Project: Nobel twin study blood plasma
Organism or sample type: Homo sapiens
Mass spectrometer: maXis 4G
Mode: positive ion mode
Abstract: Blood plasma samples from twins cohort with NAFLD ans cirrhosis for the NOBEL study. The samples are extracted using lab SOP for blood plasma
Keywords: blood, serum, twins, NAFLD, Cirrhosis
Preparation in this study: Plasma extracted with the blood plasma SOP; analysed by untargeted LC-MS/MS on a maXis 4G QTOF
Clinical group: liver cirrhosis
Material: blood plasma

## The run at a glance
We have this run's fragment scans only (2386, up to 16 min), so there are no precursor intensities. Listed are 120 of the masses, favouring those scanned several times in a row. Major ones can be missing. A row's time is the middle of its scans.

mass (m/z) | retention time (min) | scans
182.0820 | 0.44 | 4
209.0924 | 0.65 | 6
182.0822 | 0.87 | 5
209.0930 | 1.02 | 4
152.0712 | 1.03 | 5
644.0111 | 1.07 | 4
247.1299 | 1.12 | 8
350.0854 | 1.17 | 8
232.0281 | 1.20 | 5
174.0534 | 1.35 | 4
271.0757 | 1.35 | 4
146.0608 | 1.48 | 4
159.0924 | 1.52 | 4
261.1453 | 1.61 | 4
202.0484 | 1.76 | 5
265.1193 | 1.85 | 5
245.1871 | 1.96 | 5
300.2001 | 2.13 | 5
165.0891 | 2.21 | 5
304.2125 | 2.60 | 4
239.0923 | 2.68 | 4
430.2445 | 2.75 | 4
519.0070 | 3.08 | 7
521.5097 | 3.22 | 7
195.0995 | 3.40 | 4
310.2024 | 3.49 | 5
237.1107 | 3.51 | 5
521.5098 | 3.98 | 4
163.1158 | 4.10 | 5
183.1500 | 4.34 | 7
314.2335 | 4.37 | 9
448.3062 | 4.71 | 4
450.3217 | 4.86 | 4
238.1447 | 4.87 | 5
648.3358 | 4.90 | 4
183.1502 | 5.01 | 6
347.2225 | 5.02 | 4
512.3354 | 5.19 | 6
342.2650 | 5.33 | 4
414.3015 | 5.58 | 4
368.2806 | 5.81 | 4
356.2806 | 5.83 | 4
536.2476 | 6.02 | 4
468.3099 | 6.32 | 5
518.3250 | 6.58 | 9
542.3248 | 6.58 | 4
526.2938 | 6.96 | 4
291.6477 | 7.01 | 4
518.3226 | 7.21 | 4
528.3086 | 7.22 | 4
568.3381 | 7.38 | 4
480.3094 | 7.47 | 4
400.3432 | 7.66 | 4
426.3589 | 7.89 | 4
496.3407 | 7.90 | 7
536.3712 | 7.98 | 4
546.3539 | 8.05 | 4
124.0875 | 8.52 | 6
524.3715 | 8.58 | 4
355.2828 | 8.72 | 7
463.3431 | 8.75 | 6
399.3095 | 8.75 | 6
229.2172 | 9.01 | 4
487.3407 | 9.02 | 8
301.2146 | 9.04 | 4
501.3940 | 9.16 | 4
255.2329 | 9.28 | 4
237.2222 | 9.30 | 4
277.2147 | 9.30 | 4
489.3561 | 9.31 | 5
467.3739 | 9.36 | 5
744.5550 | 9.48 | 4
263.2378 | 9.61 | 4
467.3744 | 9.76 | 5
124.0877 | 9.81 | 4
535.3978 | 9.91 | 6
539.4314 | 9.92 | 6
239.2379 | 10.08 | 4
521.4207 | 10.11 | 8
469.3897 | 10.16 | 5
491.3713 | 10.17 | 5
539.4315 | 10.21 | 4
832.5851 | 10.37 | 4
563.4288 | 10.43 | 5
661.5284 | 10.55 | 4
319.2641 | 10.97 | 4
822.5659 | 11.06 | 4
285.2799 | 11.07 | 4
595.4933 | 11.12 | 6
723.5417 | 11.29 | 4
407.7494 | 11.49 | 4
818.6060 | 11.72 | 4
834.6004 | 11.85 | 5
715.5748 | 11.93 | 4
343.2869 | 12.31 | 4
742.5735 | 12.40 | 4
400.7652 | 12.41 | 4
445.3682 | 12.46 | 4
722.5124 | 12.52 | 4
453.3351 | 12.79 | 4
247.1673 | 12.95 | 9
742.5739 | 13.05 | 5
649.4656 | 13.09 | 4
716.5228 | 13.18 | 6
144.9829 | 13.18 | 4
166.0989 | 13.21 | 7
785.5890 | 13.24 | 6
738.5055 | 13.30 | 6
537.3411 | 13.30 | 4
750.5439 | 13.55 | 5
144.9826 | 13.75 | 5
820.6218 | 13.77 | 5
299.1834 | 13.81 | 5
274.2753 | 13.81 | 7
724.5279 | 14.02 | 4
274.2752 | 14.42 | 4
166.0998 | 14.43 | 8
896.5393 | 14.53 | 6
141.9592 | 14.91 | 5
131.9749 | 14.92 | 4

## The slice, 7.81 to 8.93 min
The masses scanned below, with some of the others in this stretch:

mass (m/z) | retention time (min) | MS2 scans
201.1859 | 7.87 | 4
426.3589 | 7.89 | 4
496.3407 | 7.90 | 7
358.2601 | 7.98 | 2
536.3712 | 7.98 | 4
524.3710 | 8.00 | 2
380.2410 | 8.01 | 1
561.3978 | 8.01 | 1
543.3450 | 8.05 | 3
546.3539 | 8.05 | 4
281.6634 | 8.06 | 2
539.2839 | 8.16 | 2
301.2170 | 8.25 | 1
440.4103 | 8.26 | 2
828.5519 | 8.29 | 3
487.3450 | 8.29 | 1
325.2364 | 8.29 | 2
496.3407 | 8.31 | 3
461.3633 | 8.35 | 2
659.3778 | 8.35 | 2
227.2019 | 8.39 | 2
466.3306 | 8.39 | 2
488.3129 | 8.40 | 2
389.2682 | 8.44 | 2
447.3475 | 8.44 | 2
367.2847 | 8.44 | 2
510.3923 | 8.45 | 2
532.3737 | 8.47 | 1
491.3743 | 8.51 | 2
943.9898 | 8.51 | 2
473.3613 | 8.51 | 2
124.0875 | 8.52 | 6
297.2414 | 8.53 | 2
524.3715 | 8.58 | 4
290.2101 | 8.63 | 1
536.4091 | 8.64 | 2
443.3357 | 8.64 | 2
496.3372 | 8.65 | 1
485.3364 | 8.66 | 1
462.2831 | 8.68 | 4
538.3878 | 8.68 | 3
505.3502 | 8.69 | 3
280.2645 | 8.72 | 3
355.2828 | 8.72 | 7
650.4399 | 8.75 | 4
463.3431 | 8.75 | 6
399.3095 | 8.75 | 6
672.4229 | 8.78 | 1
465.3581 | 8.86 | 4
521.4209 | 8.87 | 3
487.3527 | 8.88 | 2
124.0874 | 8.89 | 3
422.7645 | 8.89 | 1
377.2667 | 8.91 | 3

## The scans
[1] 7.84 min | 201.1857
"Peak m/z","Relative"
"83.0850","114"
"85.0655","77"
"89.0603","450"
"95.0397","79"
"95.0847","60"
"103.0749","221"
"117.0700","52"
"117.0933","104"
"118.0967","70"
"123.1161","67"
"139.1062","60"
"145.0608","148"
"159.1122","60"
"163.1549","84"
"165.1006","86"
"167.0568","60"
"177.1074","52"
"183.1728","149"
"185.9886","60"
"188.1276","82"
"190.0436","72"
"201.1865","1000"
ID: Ion C12H25O2+, likely [M+H]+ of C12H24O2; structure open.

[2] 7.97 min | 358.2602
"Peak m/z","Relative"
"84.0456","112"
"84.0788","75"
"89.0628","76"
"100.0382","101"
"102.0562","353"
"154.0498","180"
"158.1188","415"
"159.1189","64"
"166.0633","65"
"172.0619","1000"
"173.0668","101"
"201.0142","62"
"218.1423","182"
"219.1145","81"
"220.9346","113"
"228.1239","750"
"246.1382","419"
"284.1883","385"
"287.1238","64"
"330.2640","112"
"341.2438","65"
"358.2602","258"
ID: Best ion formula, uncertain: C19H36NO5+. A better scan would help confirm this.
Annotated peaks: 84.0456 C4H6NO+ | 102.0562 C4H8NO2+ | 154.0498 C7H8NO3+ | 158.1188 C8H16NO2+ | 172.0619 C7H10NO4+ (loss of C12H26O) | 228.1239 C11H18NO4+ (loss of C8H18O) | 330.2640 C18H36NO4+ (loss of CO) | 358.2602 C19H36NO5+ (precursor)

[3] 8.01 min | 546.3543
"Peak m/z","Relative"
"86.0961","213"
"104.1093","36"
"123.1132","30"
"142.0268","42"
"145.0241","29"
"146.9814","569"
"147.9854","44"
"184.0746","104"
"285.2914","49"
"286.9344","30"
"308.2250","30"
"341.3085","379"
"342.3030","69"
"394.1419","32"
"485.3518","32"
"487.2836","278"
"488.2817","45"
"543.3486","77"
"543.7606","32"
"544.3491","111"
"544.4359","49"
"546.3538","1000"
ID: Likely the lipid LPC 18:0 (C26H54NO7P, [M+Na]+).
Annotated peaks: 86.0961 C5H12N+ | 146.9814 C2H5NaO4P+ | 341.3085 C24H39N+• | 342.3030 C20H40NO3+ | 487.2836 C23H45NaO7P+ (loss of C3H9N)

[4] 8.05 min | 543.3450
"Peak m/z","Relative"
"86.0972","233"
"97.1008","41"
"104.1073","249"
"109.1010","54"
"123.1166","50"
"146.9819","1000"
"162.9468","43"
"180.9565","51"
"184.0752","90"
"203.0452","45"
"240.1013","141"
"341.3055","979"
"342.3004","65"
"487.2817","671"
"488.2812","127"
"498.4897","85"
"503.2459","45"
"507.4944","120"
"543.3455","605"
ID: Neutral losses: C4H8 to 487.2817. Fragments with one fitting formula: 109.1010 C8H13+, 104.1073 C5H14NO+, 86.0972 C5H12N+. Commonly read as 104.1073 (choline), though other structures fit.

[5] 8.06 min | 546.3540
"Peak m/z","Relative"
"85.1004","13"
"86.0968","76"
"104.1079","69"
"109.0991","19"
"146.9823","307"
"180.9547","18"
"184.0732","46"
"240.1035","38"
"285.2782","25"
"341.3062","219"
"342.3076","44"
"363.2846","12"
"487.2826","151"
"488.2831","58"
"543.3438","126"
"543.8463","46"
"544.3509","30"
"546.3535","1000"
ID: Likely the lipid LPC 18:0 (C26H54NO7P, [M+Na]+).
Annotated peaks: 86.0968 C5H12N+ | 104.1079 C5H14NO+ | 146.9823 C2H5NaO4P+ | 285.2782 C18H37O2+ | 341.3062 C21H41O3+ | 487.2826 C23H45NaO7P+ (loss of C3H9N) | 546.3535 C26H54NNaO7P+ (precursor)

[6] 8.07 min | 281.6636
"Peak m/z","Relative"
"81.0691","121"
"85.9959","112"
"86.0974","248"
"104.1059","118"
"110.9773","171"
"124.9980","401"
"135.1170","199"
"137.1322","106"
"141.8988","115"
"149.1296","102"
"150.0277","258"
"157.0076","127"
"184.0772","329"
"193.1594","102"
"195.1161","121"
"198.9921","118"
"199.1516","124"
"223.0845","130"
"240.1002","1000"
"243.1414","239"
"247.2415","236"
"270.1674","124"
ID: No annotation.

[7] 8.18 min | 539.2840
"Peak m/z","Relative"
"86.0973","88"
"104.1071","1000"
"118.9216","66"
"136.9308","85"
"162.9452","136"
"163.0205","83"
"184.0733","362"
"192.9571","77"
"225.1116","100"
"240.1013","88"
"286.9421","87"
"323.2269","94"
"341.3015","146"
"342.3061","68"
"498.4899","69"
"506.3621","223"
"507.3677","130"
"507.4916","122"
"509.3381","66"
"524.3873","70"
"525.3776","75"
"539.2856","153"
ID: Fragments with one fitting formula: 104.1071 C5H14NO+, 86.0973 C5H12N+. Commonly read as 104.1071 (choline), though other structures fit.

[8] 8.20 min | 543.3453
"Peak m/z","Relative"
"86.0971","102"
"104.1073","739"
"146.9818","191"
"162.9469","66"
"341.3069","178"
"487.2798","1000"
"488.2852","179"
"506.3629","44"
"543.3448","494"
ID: Fragments with one fitting formula: 104.1073 C5H14NO+, 86.0971 C5H12N+. Commonly read as 104.1073 (choline), though other structures fit.

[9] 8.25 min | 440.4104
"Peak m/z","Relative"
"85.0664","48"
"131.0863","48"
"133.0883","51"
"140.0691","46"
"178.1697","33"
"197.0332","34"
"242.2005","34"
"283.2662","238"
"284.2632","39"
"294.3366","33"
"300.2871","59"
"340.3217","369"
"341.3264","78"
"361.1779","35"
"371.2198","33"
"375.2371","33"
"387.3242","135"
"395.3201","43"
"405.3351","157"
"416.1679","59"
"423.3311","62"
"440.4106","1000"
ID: Best ion formula, uncertain: C27H54NO3+.

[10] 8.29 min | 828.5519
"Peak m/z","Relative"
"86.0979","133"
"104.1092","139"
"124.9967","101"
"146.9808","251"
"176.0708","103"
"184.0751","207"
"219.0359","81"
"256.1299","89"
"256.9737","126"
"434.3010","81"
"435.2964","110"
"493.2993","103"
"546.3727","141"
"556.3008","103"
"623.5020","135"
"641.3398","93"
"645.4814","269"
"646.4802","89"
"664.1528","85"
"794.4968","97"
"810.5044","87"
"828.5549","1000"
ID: Best ion formula, uncertain: C48H79NO8P+. A better scan would help confirm this.

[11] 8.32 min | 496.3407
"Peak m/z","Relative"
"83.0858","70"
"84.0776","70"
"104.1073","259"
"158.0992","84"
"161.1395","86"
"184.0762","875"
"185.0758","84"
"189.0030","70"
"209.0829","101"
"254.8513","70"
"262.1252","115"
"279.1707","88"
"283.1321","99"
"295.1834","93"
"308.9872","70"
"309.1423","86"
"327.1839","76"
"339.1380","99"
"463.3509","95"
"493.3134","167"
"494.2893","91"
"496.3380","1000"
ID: Fragments with one fitting formula: 161.1395 C6H17N4O+, 104.1073 C5H14NO+, 83.0858 C6H11+. Commonly read as 104.1073 (choline), though other structures fit.

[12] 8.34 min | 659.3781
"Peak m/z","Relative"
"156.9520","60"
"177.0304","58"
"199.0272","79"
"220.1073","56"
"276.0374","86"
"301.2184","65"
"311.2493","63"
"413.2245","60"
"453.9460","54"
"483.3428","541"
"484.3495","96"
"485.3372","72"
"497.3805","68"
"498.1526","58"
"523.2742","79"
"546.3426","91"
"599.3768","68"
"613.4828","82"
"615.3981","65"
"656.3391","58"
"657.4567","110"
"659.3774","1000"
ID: Best ion formula, uncertain: C35H56NaO10+. A better scan would help confirm this.

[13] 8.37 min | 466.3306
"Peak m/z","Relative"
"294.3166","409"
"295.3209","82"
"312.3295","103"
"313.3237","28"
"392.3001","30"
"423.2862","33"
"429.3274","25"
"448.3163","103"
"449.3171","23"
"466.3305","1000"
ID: Tentatively the lipid LPE O-18:1 (C23H48NO6P, [M+H]+). A better scan would help confirm this.
Annotated peaks: 294.3166 C20H40N+ (loss of C3H9O6P) | 423.2862 C21H44O6P+ (loss of C2H5N) | 466.3305 C23H49NO6P+ (precursor)

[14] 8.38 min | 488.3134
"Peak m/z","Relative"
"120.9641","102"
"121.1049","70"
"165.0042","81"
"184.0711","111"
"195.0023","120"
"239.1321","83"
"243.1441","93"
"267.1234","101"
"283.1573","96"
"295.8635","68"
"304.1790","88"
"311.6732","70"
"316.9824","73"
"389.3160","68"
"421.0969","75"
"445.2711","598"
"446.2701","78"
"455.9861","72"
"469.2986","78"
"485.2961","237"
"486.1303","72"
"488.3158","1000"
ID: Comes out with scan 13, and together they fit one molecule, C23H48NO6P, as [M+H]+ there and [M+Na]+ here. The ion is then C23H48NNaO6P+.

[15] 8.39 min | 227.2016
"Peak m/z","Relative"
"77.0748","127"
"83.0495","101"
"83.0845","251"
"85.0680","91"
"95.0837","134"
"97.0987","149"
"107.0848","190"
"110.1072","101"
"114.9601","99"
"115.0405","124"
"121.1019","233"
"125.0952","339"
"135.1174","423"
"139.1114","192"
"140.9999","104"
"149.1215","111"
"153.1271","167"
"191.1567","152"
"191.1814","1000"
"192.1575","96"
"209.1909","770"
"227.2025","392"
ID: Ion formula C14H27O2+; adduct and structure open.

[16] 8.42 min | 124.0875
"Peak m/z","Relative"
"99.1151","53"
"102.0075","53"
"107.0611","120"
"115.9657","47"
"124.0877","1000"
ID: Ion C6H10N3+, likely [M+H]+ of C6H9N3; structure open.

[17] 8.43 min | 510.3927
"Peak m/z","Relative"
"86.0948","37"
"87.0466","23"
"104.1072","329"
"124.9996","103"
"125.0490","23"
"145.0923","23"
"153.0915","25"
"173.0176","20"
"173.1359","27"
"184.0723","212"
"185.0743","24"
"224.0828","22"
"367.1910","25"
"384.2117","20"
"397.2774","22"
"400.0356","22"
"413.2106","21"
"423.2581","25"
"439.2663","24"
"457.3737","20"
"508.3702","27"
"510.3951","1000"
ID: Tentatively the lipid LPC O-18:0 (C26H56NO6P, [M+H]+).
Annotated peaks: 104.1072 C5H14NO+ | 124.9996 C2H6O4P+ | 153.0915 C9H13O2+ | 510.3951 C26H57NO6P+ (precursor)

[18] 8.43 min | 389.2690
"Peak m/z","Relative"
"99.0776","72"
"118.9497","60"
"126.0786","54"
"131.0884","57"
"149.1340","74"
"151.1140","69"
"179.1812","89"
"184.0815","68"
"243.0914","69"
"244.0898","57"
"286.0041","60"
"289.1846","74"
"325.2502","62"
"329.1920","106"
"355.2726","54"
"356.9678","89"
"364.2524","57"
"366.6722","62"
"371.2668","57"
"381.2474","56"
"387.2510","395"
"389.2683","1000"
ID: Best ion formula, uncertain: C22H38NaO4+. Another ion of the same compound would help confirm this.

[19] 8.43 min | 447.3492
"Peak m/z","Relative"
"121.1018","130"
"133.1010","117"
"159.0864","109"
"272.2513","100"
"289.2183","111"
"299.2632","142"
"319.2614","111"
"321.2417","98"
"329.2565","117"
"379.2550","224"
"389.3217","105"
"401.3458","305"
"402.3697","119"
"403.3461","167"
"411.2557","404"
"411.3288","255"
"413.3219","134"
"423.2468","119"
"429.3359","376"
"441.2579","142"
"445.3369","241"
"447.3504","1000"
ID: Best ion formula, uncertain: C28H47O4+.

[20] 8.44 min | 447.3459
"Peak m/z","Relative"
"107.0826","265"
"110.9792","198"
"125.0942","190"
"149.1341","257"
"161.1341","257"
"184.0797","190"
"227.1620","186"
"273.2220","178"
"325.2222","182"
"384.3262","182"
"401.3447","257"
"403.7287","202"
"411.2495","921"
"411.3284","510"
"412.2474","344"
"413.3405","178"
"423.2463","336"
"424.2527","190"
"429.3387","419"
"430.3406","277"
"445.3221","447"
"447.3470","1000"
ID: Best ion formula, uncertain: C28H47O4+. A better scan would help confirm this. Some main peaks are unassigned, so the spectrum may be mixed.

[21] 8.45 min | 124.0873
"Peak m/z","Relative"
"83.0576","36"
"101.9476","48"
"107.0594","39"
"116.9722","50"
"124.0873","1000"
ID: Ion formula C6H10N3+; adduct and structure open.

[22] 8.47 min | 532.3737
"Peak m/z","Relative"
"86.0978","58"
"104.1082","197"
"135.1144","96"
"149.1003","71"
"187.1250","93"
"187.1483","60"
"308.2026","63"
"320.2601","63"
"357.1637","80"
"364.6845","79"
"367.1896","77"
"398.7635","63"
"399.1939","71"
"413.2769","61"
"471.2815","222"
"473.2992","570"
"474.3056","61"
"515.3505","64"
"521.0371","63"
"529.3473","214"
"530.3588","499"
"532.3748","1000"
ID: Elutes with scan 17, and the two masses fit one molecule, C26H56NO6P, as [M+H]+ there and [M+Na]+ here. Tentatively the lipid LPC O-18:0 (C26H56NO6P, [M+Na]+).

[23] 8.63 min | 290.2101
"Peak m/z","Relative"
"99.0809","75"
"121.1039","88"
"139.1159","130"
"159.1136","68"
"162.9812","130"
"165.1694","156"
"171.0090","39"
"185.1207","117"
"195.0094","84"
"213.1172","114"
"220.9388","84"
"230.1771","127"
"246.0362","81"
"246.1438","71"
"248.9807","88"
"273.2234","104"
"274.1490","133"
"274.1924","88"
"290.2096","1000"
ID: Fragments with one fitting formula: 159.1136 C7H15N2O2+, 99.0809 C6H11O+.

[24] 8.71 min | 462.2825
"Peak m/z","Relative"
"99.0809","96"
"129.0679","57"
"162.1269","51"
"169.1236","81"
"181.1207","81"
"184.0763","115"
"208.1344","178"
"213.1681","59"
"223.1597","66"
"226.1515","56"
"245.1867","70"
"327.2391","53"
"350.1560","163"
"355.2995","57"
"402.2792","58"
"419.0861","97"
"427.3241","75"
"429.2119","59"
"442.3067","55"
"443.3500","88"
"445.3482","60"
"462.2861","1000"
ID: Fragments with one fitting formula: 169.1236 C10H17O2+, 99.0809 C6H11O+.

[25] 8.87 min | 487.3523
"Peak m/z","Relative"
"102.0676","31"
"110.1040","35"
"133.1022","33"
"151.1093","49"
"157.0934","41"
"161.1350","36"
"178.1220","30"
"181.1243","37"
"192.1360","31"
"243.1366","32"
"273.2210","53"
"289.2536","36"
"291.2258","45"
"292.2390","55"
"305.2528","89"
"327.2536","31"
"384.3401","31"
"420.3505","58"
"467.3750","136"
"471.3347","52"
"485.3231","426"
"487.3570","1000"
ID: Fragments with one fitting formula: 133.1022 C10H13+.

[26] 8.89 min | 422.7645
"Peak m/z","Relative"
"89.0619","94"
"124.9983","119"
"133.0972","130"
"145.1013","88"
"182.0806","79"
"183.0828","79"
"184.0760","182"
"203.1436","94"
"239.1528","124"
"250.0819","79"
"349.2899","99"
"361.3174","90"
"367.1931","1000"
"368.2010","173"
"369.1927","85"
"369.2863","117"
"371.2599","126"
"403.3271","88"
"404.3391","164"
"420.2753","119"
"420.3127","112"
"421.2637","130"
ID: Fragments with one fitting formula: 145.1013 C11H13+, 133.0972 C5H13N2O2+.

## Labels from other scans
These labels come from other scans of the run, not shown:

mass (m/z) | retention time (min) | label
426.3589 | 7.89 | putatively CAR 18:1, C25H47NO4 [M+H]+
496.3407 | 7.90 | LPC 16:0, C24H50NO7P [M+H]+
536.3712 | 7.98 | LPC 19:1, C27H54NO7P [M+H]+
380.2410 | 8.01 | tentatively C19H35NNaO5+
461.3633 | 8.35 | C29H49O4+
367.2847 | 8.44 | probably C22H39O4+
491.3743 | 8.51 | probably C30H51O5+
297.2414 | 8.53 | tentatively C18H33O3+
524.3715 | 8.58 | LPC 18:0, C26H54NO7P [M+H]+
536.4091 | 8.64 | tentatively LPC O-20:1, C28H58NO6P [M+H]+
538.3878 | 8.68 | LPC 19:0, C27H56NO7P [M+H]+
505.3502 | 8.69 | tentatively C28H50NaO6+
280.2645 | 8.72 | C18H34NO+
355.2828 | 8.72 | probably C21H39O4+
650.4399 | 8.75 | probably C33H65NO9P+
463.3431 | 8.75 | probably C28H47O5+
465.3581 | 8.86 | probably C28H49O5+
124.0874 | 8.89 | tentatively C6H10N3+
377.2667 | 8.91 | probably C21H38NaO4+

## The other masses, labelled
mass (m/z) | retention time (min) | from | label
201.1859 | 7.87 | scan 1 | probably C12H24O2 [M+H]+
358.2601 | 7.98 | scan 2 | tentatively C19H36NO5+
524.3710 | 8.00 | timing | probably [M+H]+ of the molecule that gives 546.3539 (likely LPC 18:0)
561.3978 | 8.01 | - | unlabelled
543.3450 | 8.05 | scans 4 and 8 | unlabelled
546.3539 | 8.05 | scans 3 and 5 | likely LPC 18:0, C26H54NO7P [M+Na]+
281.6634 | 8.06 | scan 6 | unlabelled
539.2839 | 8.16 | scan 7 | unlabelled
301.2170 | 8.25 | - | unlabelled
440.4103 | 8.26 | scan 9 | tentatively C27H54NO3+
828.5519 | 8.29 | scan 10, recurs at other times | tentatively C48H79NO8P+ (perhaps background, or a peak's tail)
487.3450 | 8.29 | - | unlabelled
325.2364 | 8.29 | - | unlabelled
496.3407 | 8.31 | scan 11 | unlabelled
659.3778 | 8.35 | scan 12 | tentatively C35H56NaO10+
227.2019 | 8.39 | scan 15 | probably C14H27O2+
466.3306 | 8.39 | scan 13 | tentatively LPE O-18:1, C23H48NO6P [M+H]+
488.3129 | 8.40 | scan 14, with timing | probably [M+Na]+ of the molecule that gives 466.3306 (tentatively LPE O-18:1)
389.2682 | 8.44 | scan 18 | tentatively C22H38NaO4+
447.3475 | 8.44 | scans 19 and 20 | tentatively C28H47O4+
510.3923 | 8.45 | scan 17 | tentatively LPC O-18:0, C26H56NO6P [M+H]+
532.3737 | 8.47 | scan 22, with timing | probably [M+Na]+ of the molecule that gives 510.3923 (tentatively LPC O-18:0)
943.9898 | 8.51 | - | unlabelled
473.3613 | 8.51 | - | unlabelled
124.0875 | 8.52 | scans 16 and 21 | probably C6H9N3 [M+H]+
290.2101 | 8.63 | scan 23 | unlabelled
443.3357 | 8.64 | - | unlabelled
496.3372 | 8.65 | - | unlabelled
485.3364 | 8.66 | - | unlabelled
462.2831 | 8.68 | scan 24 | unlabelled
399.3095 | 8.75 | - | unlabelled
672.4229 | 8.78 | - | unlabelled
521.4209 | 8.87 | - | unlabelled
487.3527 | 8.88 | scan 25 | unlabelled
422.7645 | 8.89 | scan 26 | unlabelled

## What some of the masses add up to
- At 8.05 min, 2 masses probably come from one molecule, likely LPC 18:0 (C26H54NO7P): 546.3539 [M+Na]+ and 524.3710 [M+H]+.
- At 8.39 min, 2 masses probably come from one molecule, tentatively LPE O-18:1 (C23H48NO6P): 466.3306 [M+H]+ and 488.3129 [M+Na]+.
- At 8.45 min, 2 masses probably come from one molecule, tentatively LPC O-18:0 (C26H56NO6P): 510.3923 [M+H]+ and 532.3737 [M+Na]+.